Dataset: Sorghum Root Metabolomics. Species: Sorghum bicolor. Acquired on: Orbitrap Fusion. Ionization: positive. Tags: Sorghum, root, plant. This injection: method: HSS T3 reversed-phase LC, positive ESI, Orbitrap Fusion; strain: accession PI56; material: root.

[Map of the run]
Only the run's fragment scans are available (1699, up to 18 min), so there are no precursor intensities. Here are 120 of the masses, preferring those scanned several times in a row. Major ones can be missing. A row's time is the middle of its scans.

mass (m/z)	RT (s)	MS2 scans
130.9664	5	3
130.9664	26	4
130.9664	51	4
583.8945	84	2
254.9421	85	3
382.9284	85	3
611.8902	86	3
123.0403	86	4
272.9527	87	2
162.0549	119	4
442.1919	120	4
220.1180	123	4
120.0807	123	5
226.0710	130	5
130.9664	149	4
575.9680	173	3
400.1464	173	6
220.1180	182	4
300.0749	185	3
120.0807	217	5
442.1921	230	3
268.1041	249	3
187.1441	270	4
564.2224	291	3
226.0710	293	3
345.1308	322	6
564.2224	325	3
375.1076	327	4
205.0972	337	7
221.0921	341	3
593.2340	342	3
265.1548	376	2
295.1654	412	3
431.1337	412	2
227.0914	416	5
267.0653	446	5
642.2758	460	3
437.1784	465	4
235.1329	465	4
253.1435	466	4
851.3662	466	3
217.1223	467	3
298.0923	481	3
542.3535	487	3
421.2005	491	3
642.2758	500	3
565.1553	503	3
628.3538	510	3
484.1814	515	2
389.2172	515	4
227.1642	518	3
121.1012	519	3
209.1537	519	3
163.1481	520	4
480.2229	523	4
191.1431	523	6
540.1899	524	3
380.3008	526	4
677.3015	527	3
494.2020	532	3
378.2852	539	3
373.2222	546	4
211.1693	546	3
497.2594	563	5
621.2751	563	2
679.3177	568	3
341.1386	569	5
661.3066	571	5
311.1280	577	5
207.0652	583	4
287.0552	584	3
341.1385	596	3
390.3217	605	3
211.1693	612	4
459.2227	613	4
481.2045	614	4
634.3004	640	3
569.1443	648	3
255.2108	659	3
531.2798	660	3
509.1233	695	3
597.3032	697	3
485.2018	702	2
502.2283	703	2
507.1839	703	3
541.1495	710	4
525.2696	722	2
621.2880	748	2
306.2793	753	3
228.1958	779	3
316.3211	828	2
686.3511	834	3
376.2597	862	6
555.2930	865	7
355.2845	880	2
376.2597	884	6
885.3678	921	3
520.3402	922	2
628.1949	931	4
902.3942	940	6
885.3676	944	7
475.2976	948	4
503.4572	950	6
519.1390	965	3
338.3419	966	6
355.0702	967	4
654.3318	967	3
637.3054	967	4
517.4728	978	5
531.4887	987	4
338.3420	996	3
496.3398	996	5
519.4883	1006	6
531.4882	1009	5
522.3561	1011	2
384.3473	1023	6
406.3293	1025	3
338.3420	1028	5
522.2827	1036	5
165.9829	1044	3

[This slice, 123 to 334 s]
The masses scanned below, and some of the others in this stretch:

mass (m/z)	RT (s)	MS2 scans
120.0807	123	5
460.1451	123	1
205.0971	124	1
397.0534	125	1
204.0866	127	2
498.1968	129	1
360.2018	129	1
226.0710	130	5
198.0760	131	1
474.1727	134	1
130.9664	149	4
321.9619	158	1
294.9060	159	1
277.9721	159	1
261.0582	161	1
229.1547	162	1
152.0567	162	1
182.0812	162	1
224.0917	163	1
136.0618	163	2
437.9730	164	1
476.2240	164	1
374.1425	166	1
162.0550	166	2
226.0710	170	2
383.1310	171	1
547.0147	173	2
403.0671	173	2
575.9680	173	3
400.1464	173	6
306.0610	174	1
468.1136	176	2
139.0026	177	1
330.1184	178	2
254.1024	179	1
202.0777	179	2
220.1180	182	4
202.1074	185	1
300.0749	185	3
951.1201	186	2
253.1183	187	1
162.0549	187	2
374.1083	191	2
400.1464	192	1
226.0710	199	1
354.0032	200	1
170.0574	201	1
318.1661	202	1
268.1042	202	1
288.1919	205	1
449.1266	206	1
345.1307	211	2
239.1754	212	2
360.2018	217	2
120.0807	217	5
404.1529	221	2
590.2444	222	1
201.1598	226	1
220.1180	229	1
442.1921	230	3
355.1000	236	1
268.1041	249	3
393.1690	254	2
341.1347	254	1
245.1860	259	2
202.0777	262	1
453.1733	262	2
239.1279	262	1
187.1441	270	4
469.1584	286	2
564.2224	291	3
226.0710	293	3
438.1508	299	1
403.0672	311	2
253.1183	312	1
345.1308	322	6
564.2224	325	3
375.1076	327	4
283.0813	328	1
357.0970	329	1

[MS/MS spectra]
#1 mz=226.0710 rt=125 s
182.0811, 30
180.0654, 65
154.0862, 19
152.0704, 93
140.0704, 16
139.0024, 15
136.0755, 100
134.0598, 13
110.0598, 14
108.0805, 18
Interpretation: The ion is C10H12NO5+. Estimated probability 1.00.
Peak assignments:
108.0805: C7H10N+
110.0598: C6H8NO+
134.0598: C8H8NO+ loss of C2H4O4
136.0755: C8H10NO+ loss of C2H2O4
140.0704: C7H10NO2+ loss of C3H2O3
152.0704: C8H10NO2+ loss of C2H2O3
154.0862: C8H12NO2+ loss of C2O3
180.0654: C9H10NO3+ loss of CH2O2
182.0811: C9H12NO3+ loss of CO2

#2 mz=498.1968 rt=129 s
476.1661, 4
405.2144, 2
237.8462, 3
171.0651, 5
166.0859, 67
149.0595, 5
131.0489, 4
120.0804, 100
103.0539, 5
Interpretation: The ion is C23H32NO11+. Estimated probability 0.94.
Peak assignments:
103.0539: C8H7+
120.0804: C8H10N+
149.0595: C9H9O2+
166.0859: C9H12NO2+
171.0651: C8H11O4+

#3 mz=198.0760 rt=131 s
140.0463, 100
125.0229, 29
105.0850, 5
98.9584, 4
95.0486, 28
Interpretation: The ion is C9H12NO4+. Estimated probability 1.00.
Peak assignments:
95.0486: C6H7O+
125.0229: C6H5O3+ loss of C3H7NO
140.0463: C7H8O3+•

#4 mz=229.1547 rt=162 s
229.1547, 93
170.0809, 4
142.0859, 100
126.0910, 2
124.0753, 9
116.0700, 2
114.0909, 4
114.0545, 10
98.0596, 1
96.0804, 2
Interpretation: The ion is C11H21N2O3+. Estimated probability 0.99.
Peak assignments:
114.0545: C5H8NO2+
114.0909: C6H12NO+
124.0753: C7H10NO+
142.0859: C7H12NO2+ loss of C4H9NO
170.0809: C8H12NO3+ loss of C3H9N
229.1547: precursor
Chance of each structure:
Tmap, CC(C(=O)N1CCCC1C(=O)[O-])[N+](C)(C)C as [M]+ 0.56
C[N+](C)(C)CCC(=O)N1CCCC1C(=O)O as [M]+ (in silico) 0.03
none of these 0.41

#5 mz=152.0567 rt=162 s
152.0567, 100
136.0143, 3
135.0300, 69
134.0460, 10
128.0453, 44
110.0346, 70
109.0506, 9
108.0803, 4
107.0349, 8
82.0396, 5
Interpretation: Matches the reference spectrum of guanine. Formula C5H5N5O, ion [M+H]+, structure Nc1nc(=O)c2[nH]cnc2[nH]1.
Peak assignments:
109.0506: C4H5N4+ loss of HNCO
110.0346: C4H4N3O+ loss of CH2N2
134.0460: C5H4N5+ loss of H2O
135.0300: C5H3N4O+ loss of NH3
152.0567: precursor

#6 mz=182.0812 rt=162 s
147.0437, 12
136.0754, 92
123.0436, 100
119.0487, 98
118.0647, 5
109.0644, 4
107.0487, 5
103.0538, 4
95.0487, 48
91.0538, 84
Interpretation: C9H11NO3, seen as [M+H]+. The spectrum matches Tyrosine, NC(Cc1ccc(O)cc1)C(=O)O (MSI level 2).
Peak assignments:
91.0538: C7H7+ benzyl/tropylium
95.0487: C6H7O+ from *c1ccc(O)cc1
103.0538: C8H7+ loss of CH5NO3
118.0647: C8H8N+ loss of CH2O2 + H2O
119.0487: C8H7O+ loss of CH5NO2
123.0436: C7H7O2+ loss of C2H5NO
136.0754: C8H10NO+ tyrosine immonium
147.0437: C9H7O2+ loss of H2O + NH3

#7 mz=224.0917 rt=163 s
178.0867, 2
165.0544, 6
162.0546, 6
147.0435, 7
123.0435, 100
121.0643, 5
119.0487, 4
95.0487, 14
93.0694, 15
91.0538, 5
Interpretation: The ion is C11H14NO4+. Estimated probability 1.00.
Peak assignments:
91.0538: C7H7+
93.0694: C7H9+
95.0487: C6H7O+
119.0487: C8H7O+
121.0643: C8H9O+
123.0435: C7H7O2+
147.0435: C9H7O2+ loss of C2H7NO2
162.0546: C9H8NO2+ loss of C2H6O2
165.0544: C9H9O3+ loss of C2H5NO

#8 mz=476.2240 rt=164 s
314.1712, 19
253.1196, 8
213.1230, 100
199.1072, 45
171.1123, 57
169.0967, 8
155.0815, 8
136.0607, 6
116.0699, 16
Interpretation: C20H34N3O10+; most likely C20H33N3O10 as [M+H]+. No structure assigned. Estimated probability 0.99.
Peak assignments:
116.0699: C5H10NO2+
136.0607: C4H10NO4+
155.0815: C7H11N2O2+
169.0967: C8H13N2O2+
171.1123: C8H15N2O2+
199.1072: C9H15N2O3+
213.1230: C10H17N2O3+
314.1712: C16H26O6+•
Chance of each structure for C20H33N3O10 [M+H]+:
CC(OC1OC(CO)C(O)C(O)C1O)C(N)C(=O)N1CCCC1C(=O)N1CCCC1C(=O)O (in silico) 0.16
none of these 0.84

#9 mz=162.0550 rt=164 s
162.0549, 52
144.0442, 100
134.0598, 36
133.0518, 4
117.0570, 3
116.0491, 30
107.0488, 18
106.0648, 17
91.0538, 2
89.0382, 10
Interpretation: C9H8NO2+; most likely C9H7NO2 as [M+H]+. No structure assigned. Estimated probability 0.94.
Peak assignments:
89.0382: C7H5+ loss of C2H3NO2
106.0648: C7H8N+ loss of C2O2
107.0488: C7H7O+ loss of C2HNO
116.0491: C8H6N+ loss of CH2O2
134.0598: C8H8NO+ loss of CO
144.0442: C9H6NO+ loss of H2O
162.0549: precursor
Chance of each structure for C9H7NO2 [M+H]+:
2,4-Quinolinediol, Oc1cc(O)c2ccccc2n1 0.10
2,8-Quinolinediol, O=c1ccc2cccc(O)c2[nH]1 0.06
quinoline-2,6-diol, Oc1ccc2nc(O)ccc2c1 0.04
7-hydroxy-1H-quinolin-2-one, O=c1ccc2ccc(O)cc2[nH]1 0.04
none of these 0.76

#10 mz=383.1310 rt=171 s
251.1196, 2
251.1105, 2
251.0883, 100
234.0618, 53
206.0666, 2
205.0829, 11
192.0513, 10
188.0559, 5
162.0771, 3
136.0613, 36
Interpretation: C14H19N6O7+; most likely C14H18N6O7 as [M+H]+. No structure assigned. Estimated probability 0.99. Likely class: Purine nucleosides.
Peak assignments:
136.0613: C5H6N5+
188.0559: C8H6N5O+
192.0513: C7H6N5O2+
205.0829: C8H9N6O+
234.0618: C9H8N5O3+
251.0883: C9H11N6O3+
Chance of each structure for C14H18N6O7 [M+H]+:
NC(=O)CC(Nc1ncnc2c1ncn2C1OC(CO)C(O)C1O)C(=O)O (in silico) 0.20
NC(CC(=O)O)C(=O)Nc1ncnc2c1ncn2C1OC(CO)C(O)C1O 0.05
none of these 0.75

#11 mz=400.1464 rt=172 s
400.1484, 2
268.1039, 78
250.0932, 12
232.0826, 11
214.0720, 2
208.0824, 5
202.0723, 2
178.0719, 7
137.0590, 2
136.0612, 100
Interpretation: C15H22N5O8+; most likely C15H21N5O8 as [M+H]+. No structure assigned. Estimated probability 0.99.
Peak assignments:
136.0612: C5H6N5+
178.0719: C7H8N5O+
208.0824: C8H10N5O2+
232.0826: C10H10N5O2+
250.0932: C10H12N5O3+
268.1039: C10H14N5O4+
400.1484: precursor
Chance of each structure for C15H21N5O8 [M+H]+:
OCC1OC(Nc2ncnc3c2ncn3C2OC(CO)C(O)C2O)C(O)C1O 0.15
Nc1ncnc2c1ncn2C1OC(COC2OC(CO)C(O)C2O)C(O)C1O 0.04
none of these 0.81

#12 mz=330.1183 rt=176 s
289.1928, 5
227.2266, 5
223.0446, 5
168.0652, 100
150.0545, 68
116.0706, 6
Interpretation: The ion is C14H20NO8+. Estimated probability 0.99.
Peak assignments:
116.0706: C5H10NO2+
150.0545: C8H8NO2+
168.0652: C8H10NO3+
223.0446: C7H11O8+

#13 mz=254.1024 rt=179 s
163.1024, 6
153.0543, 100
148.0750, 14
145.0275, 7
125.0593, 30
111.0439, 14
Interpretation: C12H16NO5+; most likely C12H15NO5 as [M+H]+. No structure assigned. Estimated probability 0.90.
Peak assignments:
111.0439: C6H7O2+
125.0593: C7H9O2+
145.0275: C9H5O2+
148.0750: C9H10NO+
153.0543: C8H9O3+
Chance of each structure for C12H15NO5 [M+H]+:
N-Acetylvanilalanine, COc1cc(CC(NC(C)=O)C(=O)O)ccc1O 0.35
2-acetamido-3-(3-hydroxy-4-methoxyphenyl)propanoic acid, COc1ccc(CC(NC(C)=O)C(=O)O)cc1O 0.03
none of these 0.62

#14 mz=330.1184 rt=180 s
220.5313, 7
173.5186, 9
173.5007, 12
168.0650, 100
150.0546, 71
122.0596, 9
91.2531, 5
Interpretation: Tentatively Lithospermoside, N#CC=C1C=CC(O)C(O)C1OC1OC(CO)C(O)C(O)C1O or a related isomer (C14H19NO8, [M+H]+). Estimated probability 0.55.
Peak assignments:
122.0596: C7H8NO+
150.0546: C8H8NO2+
168.0650: C8H10NO3+

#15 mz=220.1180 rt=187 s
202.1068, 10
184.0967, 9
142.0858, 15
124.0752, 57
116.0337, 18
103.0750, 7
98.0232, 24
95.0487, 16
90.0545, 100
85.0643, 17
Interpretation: C9H18NO5+; most likely C9H17NO5 as [M+H]+. No structure assigned. Estimated probability 0.97.
Peak assignments:
85.0643: C5H9O+
90.0545: C3H8NO2+
95.0487: C6H7O+
98.0232: C4H4NO2+
103.0750: C5H11O2+
116.0337: C4H6NO3+
124.0752: C7H10NO+
142.0858: C7H12NO2+ loss of C2H6O3
184.0967: C9H14NO3+ loss of 2 H2O
202.1068: C9H16NO4+ loss of H2O
Chance of each structure for C9H17NO5 [M+H]+:
pantothenic acid, CC(C)(CO)C(O)C(=O)NCCC(=O)O 0.42
none of these 0.58

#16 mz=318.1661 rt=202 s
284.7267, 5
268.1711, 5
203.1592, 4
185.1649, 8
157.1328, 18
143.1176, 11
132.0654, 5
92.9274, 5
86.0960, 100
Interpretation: C13H24N3O6+; most likely C13H23N3O6 as [M+H]+. No structure assigned. Estimated probability 0.96.
Peak assignments:
86.0960: C5H12N+
132.0654: C5H10NO3+
143.1176: C7H15N2O+
157.1328: C8H17N2O+
185.1649: C10H21N2O+

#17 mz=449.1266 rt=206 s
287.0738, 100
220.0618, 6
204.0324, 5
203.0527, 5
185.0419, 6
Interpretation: C16H26NaO13+; most likely C16H26O13 as [M+Na]+. No structure assigned. Estimated probability 0.98.
Peak assignments:
185.0419: C6H10NaO5+
203.0527: C6H12NaO6+
287.0738: C10H16NaO8+

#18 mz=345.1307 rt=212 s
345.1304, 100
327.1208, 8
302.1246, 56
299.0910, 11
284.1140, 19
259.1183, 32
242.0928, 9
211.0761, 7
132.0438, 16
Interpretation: Probably not a sample metabolite as such: calcium adduct ion, CaC11H26N2O6Na+. Estimated probability 0.56.

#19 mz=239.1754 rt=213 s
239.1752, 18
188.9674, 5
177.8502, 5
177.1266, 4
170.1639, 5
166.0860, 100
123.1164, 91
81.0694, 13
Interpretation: Tentative composition C13H23N2O2+. Estimated probability 0.67.
Peak assignments:
81.0694: C6H9+
123.1164: C9H15+
166.0860: C9H12NO2+ loss of C4H11N
177.1266: C12H17O+ loss of CH6N2O
239.1752: precursor
Chance of each structure for C13H22N2O2 [M+H]+:
1-(2,2,6,6-tetramethylpiperidin-4-yl)pyrrolidine-2,5-dione, CC1(C)CC(N2C(=O)CCC2=O)CC(C)(C)N1 0.53
none of these 0.47

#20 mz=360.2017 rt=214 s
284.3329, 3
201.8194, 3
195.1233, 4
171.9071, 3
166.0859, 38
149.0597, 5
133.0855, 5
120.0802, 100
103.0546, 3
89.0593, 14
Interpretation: Ranked ion formulas (unconfirmed): C17H30NO7+, score 0.87. Assuming C17H30NO7+: peaks explained: 166.0859 C9H12NO2+, 149.0597 C9H9O2+, 133.0855 C6H13O3+, 89.0593 C4H9O2+.

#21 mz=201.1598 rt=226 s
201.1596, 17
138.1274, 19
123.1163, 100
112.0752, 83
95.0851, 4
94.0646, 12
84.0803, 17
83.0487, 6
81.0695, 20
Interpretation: The ion is C10H21N2O2+. Estimated probability 0.99.
Peak assignments:
81.0695: C6H9+
83.0487: C5H7O+
84.0803: C5H10N+
94.0646: C6H8N+
95.0851: C7H11+
112.0752: C6H10NO+ loss of C4H11NO
123.1163: C9H15+ loss of CH6N2O2
138.1274: C9H16N+ loss of CH5NO2
201.1596: precursor

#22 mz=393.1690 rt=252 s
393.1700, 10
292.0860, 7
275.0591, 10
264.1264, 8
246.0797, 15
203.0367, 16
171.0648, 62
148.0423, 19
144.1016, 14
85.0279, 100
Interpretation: C16H29N2O7S+; most likely C16H28N2O7S as [M+H]+. No structure assigned. Estimated probability 0.85. Likely class: Carboxylic acids and derivatives.
Peak assignments:
85.0279: C4H5O2+
144.1016: C7H14NO2+
148.0423: C5H10NO2S+
171.0648: C8H11O4+
203.0367: C8H11O4S+
246.0797: C10H16NO4S+
264.1264: C11H22NO4S+
393.1700: precursor
Chance of each structure for C16H28N2O7S [M+H]+:
CC(=O)NC(CSC(C)CC(=O)OC(CC(=O)[O-])C[N+](C)(C)C)C(=O)O (in silico) 0.15
CC(=O)NC(CSCC(C)C(=O)OC(CC(=O)[O-])C[N+](C)(C)C)C(=O)O (in silico) 0.04
none of these 0.81

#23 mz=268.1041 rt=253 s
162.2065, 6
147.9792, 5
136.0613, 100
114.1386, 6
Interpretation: C10H14N5O4+; most likely C10H13N5O4 as [M+H]+. No structure assigned. Estimated probability 0.77.
Peak assignments:
136.0613: C5H6N5+
Chance of each structure for C10H13N5O4 [M+H]+:
2-(hydroxymethyl)-5-(2-imino-1H-purin-9-yl)oxolane-3,4-diol, N=c1nc2c(c[nH]1)ncn2C1OC(CO)C(O)C1O 0.13
Adenosine, Nc1ncnc2c1ncn2C1OC(CO)C(O)C1O 0.06
2-(6-aminopurin-9-yl)oxane-3,4,5-triol, Nc1ncnc2c1ncn2C1OCC(O)C(O)C1O 0.05
none of these 0.76

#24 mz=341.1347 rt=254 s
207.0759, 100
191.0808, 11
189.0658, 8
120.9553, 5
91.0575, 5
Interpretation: C15H21N2O7+; most likely C15H20N2O7 as [M+H]+. No structure assigned. Estimated probability 0.99.
Peak assignments:
189.0658: C10H9N2O2+
191.0808: C10H11N2O2+
207.0759: C10H11N2O3+
Chance of each structure for C15H20N2O7 [M+H]+:
Cc1cc2[nH]c(=O)c(=O)n(CC(O)C(O)C(O)CO)c2cc1CO (in silico) 0.14
Cc1cc2c(cc1CO)[nH]c(=O)c(=O)n2CC(O)C(O)C(O)CO (in silico) 0.03
none of these 0.83

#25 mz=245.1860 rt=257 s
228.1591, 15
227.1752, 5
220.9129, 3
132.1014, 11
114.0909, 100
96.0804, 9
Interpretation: [M+H]+ of C12H24N2O3, probably N-(6-aminohexanoyl)-6-aminohexanoic acid, NCCCCCC(=O)NCCCCCC(=O)O. Estimated probability 0.73.
Peak assignments:
96.0804: C6H10N+
114.0909: C6H12NO+ from *C(=O)CCCCCN
132.1014: C6H14NO2+ from *NCCCCCC(=O)O
227.1752: C12H23N2O2+ loss of H2O
228.1591: C12H22NO3+ loss of NH3
Chance of each structure for C12H24N2O3 [M+H]+:
N-(6-aminohexanoyl)-6-aminohexanoic acid, NCCCCCC(=O)NCCCCCC(=O)O 0.73
none of these 0.27

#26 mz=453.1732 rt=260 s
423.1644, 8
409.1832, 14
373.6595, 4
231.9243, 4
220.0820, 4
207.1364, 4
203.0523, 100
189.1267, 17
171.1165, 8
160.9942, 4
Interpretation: C20H30NaO10+; most likely C20H30O10 as [M+Na]+. No structure assigned. Estimated probability 0.71.
Peak assignments:
171.1165: C13H15+
189.1267: C13H17O+
203.0523: C6H12NaO6+
409.1832: C19H30NaO8+ loss of CO2

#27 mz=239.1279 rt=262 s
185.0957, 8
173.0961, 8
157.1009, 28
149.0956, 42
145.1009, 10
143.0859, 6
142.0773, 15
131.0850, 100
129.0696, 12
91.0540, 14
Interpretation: The ion is C13H19O4+. Estimated probability 0.99.
Peak assignments:
91.0540: C7H7+
129.0696: C10H9+
131.0850: C10H11+
142.0773: C11H10+•
143.0859: C11H11+
145.1009: C11H13+ loss of C2H6O4
149.0956: C10H13O+ loss of C3H6O3
157.1009: C12H13+
173.0961: C12H13O+
185.0957: C13H13O+ loss of 3 H2O

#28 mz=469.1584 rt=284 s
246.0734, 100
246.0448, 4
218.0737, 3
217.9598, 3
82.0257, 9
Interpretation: Tentative composition C22H26N2NaO8+. Estimated probability 0.60.
Peak assignments:
82.0257: C2H5NNaO+
246.0734: C11H13NNaO4+

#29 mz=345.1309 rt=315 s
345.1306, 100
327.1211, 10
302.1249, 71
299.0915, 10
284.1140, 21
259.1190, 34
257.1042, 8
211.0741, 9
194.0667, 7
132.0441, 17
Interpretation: Probably not a sample metabolite as such: calcium adduct ion, CaC11H26N2O6Na+. Estimated probability 0.56.

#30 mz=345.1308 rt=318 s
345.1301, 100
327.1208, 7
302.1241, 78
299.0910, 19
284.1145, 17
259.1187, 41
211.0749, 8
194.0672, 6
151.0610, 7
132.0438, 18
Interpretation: Probably not a sample metabolite as such: calcium adduct ion, CaC11H26N2O6Na+. Estimated probability 0.56.

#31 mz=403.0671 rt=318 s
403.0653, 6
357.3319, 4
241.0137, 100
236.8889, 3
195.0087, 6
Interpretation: Tentative composition C14H20NaO10S+. Estimated probability 0.50.
Peak assignments:
195.0087: C7H8NaO3S+
241.0137: C8H10NaO5S+
403.0653: precursor

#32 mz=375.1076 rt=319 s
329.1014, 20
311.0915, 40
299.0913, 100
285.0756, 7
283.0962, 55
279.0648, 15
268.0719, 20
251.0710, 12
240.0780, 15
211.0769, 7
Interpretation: C19H19O8+; most likely C19H18O8 as [M+H]+. No structure assigned. Estimated probability 0.86.
Peak assignments:
240.0780: C15H12O3+•
268.0719: C16H12O4+•
279.0648: C17H11O4+
283.0962: C17H15O4+ loss of C2H4O4
285.0756: C16H13O5+ loss of C3H6O3
299.0913: C17H15O5+ loss of C2H4O3
329.1014: C18H17O6+ loss of CH2O2
Chance of each structure for C19H18O8 [M+H]+:
COc1cc(C2Oc3c(OC)cc(C(=O)C(=O)O)cc3C2CO)ccc1O (in silico) 0.16
none of these 0.84

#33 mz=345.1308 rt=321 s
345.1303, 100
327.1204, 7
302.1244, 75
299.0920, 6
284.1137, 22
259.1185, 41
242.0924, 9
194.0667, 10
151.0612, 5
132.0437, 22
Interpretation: Probably not a sample metabolite as such: calcium adduct ion, CaC11H26N2O6Na+. Estimated probability 0.56.

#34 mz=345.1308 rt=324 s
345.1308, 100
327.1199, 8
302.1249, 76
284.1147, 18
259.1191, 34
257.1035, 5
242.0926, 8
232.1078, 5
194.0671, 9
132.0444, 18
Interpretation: Probably not a sample metabolite as such: calcium adduct ion, CaC11H26N2O6Na+. Estimated probability 0.56.

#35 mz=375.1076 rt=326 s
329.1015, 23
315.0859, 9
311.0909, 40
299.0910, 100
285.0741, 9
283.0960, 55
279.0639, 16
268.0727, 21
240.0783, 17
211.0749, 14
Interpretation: C19H19O8+; most likely C19H18O8 as [M+H]+. No structure assigned. Estimated probability 0.86.
Peak assignments:
211.0749: C14H11O2+
240.0783: C15H12O3+•
268.0727: C16H12O4+•
279.0639: C17H11O4+
283.0960: C17H15O4+ loss of C2H4O4
285.0741: C16H13O5+ loss of C3H6O3
299.0910: C17H15O5+ loss of C2H4O3
311.0909: C18H15O5+ loss of CH2O2 + H2O
315.0859: C17H15O6+ loss of C2H4O2
329.1015: C18H17O6+ loss of CH2O2
Chance of each structure for C19H18O8 [M+H]+:
COc1cc(C2Oc3c(OC)cc(C(=O)C(=O)O)cc3C2CO)ccc1O (in silico) 0.16
none of these 0.84

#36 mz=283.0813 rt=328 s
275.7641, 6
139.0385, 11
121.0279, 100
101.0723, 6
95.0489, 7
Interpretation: The ion is C13H15O7+. Estimated probability 0.98.
Peak assignments:
95.0489: C6H7O+
121.0279: C7H5O2+
139.0385: C7H7O3+

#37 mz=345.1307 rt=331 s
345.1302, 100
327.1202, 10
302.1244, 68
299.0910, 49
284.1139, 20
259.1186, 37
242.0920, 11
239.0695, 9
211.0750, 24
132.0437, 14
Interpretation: Probably not a sample metabolite as such: calcium adduct ion, CaC11H26N2O6Na+. Estimated probability 0.56.

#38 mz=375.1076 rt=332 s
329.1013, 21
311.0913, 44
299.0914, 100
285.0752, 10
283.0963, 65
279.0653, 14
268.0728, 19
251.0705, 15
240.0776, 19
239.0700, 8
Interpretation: C19H19O8+; most likely C19H18O8 as [M+H]+. No structure assigned. Estimated probability 0.86.
Peak assignments:
239.0700: C15H11O3+
240.0776: C15H12O3+•
251.0705: C16H11O3+
268.0728: C16H12O4+•
279.0653: C17H11O4+
283.0963: C17H15O4+ loss of C2H4O4
285.0752: C16H13O5+ loss of C3H6O3
299.0914: C17H15O5+ loss of C2H4O3
311.0913: C18H15O5+ loss of CH2O2 + H2O
329.1013: C18H17O6+ loss of CH2O2
Chance of each structure for C19H18O8 [M+H]+:
COc1cc(C2Oc3c(OC)cc(C(=O)C(=O)O)cc3C2CO)ccc1O (in silico) 0.16
none of these 0.84

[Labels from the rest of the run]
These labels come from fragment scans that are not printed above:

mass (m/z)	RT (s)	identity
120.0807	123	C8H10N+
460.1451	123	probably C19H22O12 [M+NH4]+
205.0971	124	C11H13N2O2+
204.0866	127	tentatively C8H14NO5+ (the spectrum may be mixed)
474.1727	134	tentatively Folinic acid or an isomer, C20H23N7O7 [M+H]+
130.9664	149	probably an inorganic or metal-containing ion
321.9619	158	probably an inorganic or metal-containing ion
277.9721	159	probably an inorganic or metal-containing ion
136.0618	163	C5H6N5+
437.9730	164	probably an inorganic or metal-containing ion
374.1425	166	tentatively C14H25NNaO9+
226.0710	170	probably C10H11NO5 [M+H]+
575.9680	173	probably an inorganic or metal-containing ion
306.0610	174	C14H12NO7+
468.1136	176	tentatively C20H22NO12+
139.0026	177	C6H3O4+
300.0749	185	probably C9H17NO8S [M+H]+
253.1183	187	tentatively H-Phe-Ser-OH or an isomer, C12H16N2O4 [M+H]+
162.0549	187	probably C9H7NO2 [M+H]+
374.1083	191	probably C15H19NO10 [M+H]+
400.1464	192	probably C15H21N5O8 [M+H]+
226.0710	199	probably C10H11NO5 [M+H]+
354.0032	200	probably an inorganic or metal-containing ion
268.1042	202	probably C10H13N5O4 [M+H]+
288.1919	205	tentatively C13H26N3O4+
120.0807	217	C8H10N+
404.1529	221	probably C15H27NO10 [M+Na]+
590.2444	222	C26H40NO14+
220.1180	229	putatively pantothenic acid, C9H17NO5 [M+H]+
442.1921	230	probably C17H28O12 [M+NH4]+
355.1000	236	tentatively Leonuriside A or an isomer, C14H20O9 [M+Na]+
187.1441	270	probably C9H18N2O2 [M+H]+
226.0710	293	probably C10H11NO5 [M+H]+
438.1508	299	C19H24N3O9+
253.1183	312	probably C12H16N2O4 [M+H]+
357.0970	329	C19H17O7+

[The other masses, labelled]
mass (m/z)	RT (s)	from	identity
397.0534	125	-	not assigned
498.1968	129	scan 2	C23H32NO11+
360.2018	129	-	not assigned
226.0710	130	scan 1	C10H12NO5+
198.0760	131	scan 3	C9H12NO4+
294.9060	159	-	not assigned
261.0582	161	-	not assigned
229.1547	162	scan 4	C11H21N2O3+
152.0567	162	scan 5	putatively guanine, C5H5N5O [M+H]+
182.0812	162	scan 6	putatively Tyrosine, C9H11NO3 [M+H]+
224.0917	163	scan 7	C11H14NO4+
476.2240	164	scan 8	probably C20H33N3O10 [M+H]+
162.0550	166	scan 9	probably C9H7NO2 [M+H]+
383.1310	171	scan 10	probably C14H18N6O7 [M+H]+
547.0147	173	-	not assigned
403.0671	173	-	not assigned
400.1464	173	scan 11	probably C15H21N5O8 [M+H]+
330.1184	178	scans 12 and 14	tentatively Lithospermoside or an isomer, C14H19NO8 [M+H]+
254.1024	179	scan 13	probably C12H15NO5 [M+H]+
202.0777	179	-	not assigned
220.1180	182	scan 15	probably C9H17NO5 [M+H]+
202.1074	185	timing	probably [M+H-H2O]+ of the molecule that gives 220.1180 (C9H17NO5)
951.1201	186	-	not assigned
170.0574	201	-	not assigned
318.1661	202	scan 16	probably C13H23N3O6 [M+H]+
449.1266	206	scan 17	probably C16H26O13 [M+Na]+
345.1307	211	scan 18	probably a calcium adduct ion
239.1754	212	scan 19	tentatively C13H23N2O2+
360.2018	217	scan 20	not assigned
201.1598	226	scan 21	C10H21N2O2+
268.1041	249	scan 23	probably C10H13N5O4 [M+H]+
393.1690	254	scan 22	probably C16H28N2O7S [M+H]+
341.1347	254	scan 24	probably C15H20N2O7 [M+H]+
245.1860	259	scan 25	likely N-(6-aminohexanoyl)-6-aminohexanoic acid, C12H24N2O3 [M+H]+, usually a lab contaminant
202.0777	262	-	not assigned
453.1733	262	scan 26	probably C20H30O10 [M+Na]+
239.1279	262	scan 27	C13H19O4+
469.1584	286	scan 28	tentatively C22H26N2NaO8+
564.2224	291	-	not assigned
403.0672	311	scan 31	tentatively C14H20NaO10S+
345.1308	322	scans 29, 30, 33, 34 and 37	probably a calcium adduct ion
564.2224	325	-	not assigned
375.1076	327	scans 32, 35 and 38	probably C19H18O8 [M+H]+
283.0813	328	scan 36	C13H15O7+

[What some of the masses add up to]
- At 182 s, 2 masses probably come from one molecule, C9H17NO5: 220.1180 [M+H]+ and 202.1074 [M+H-H2O]+.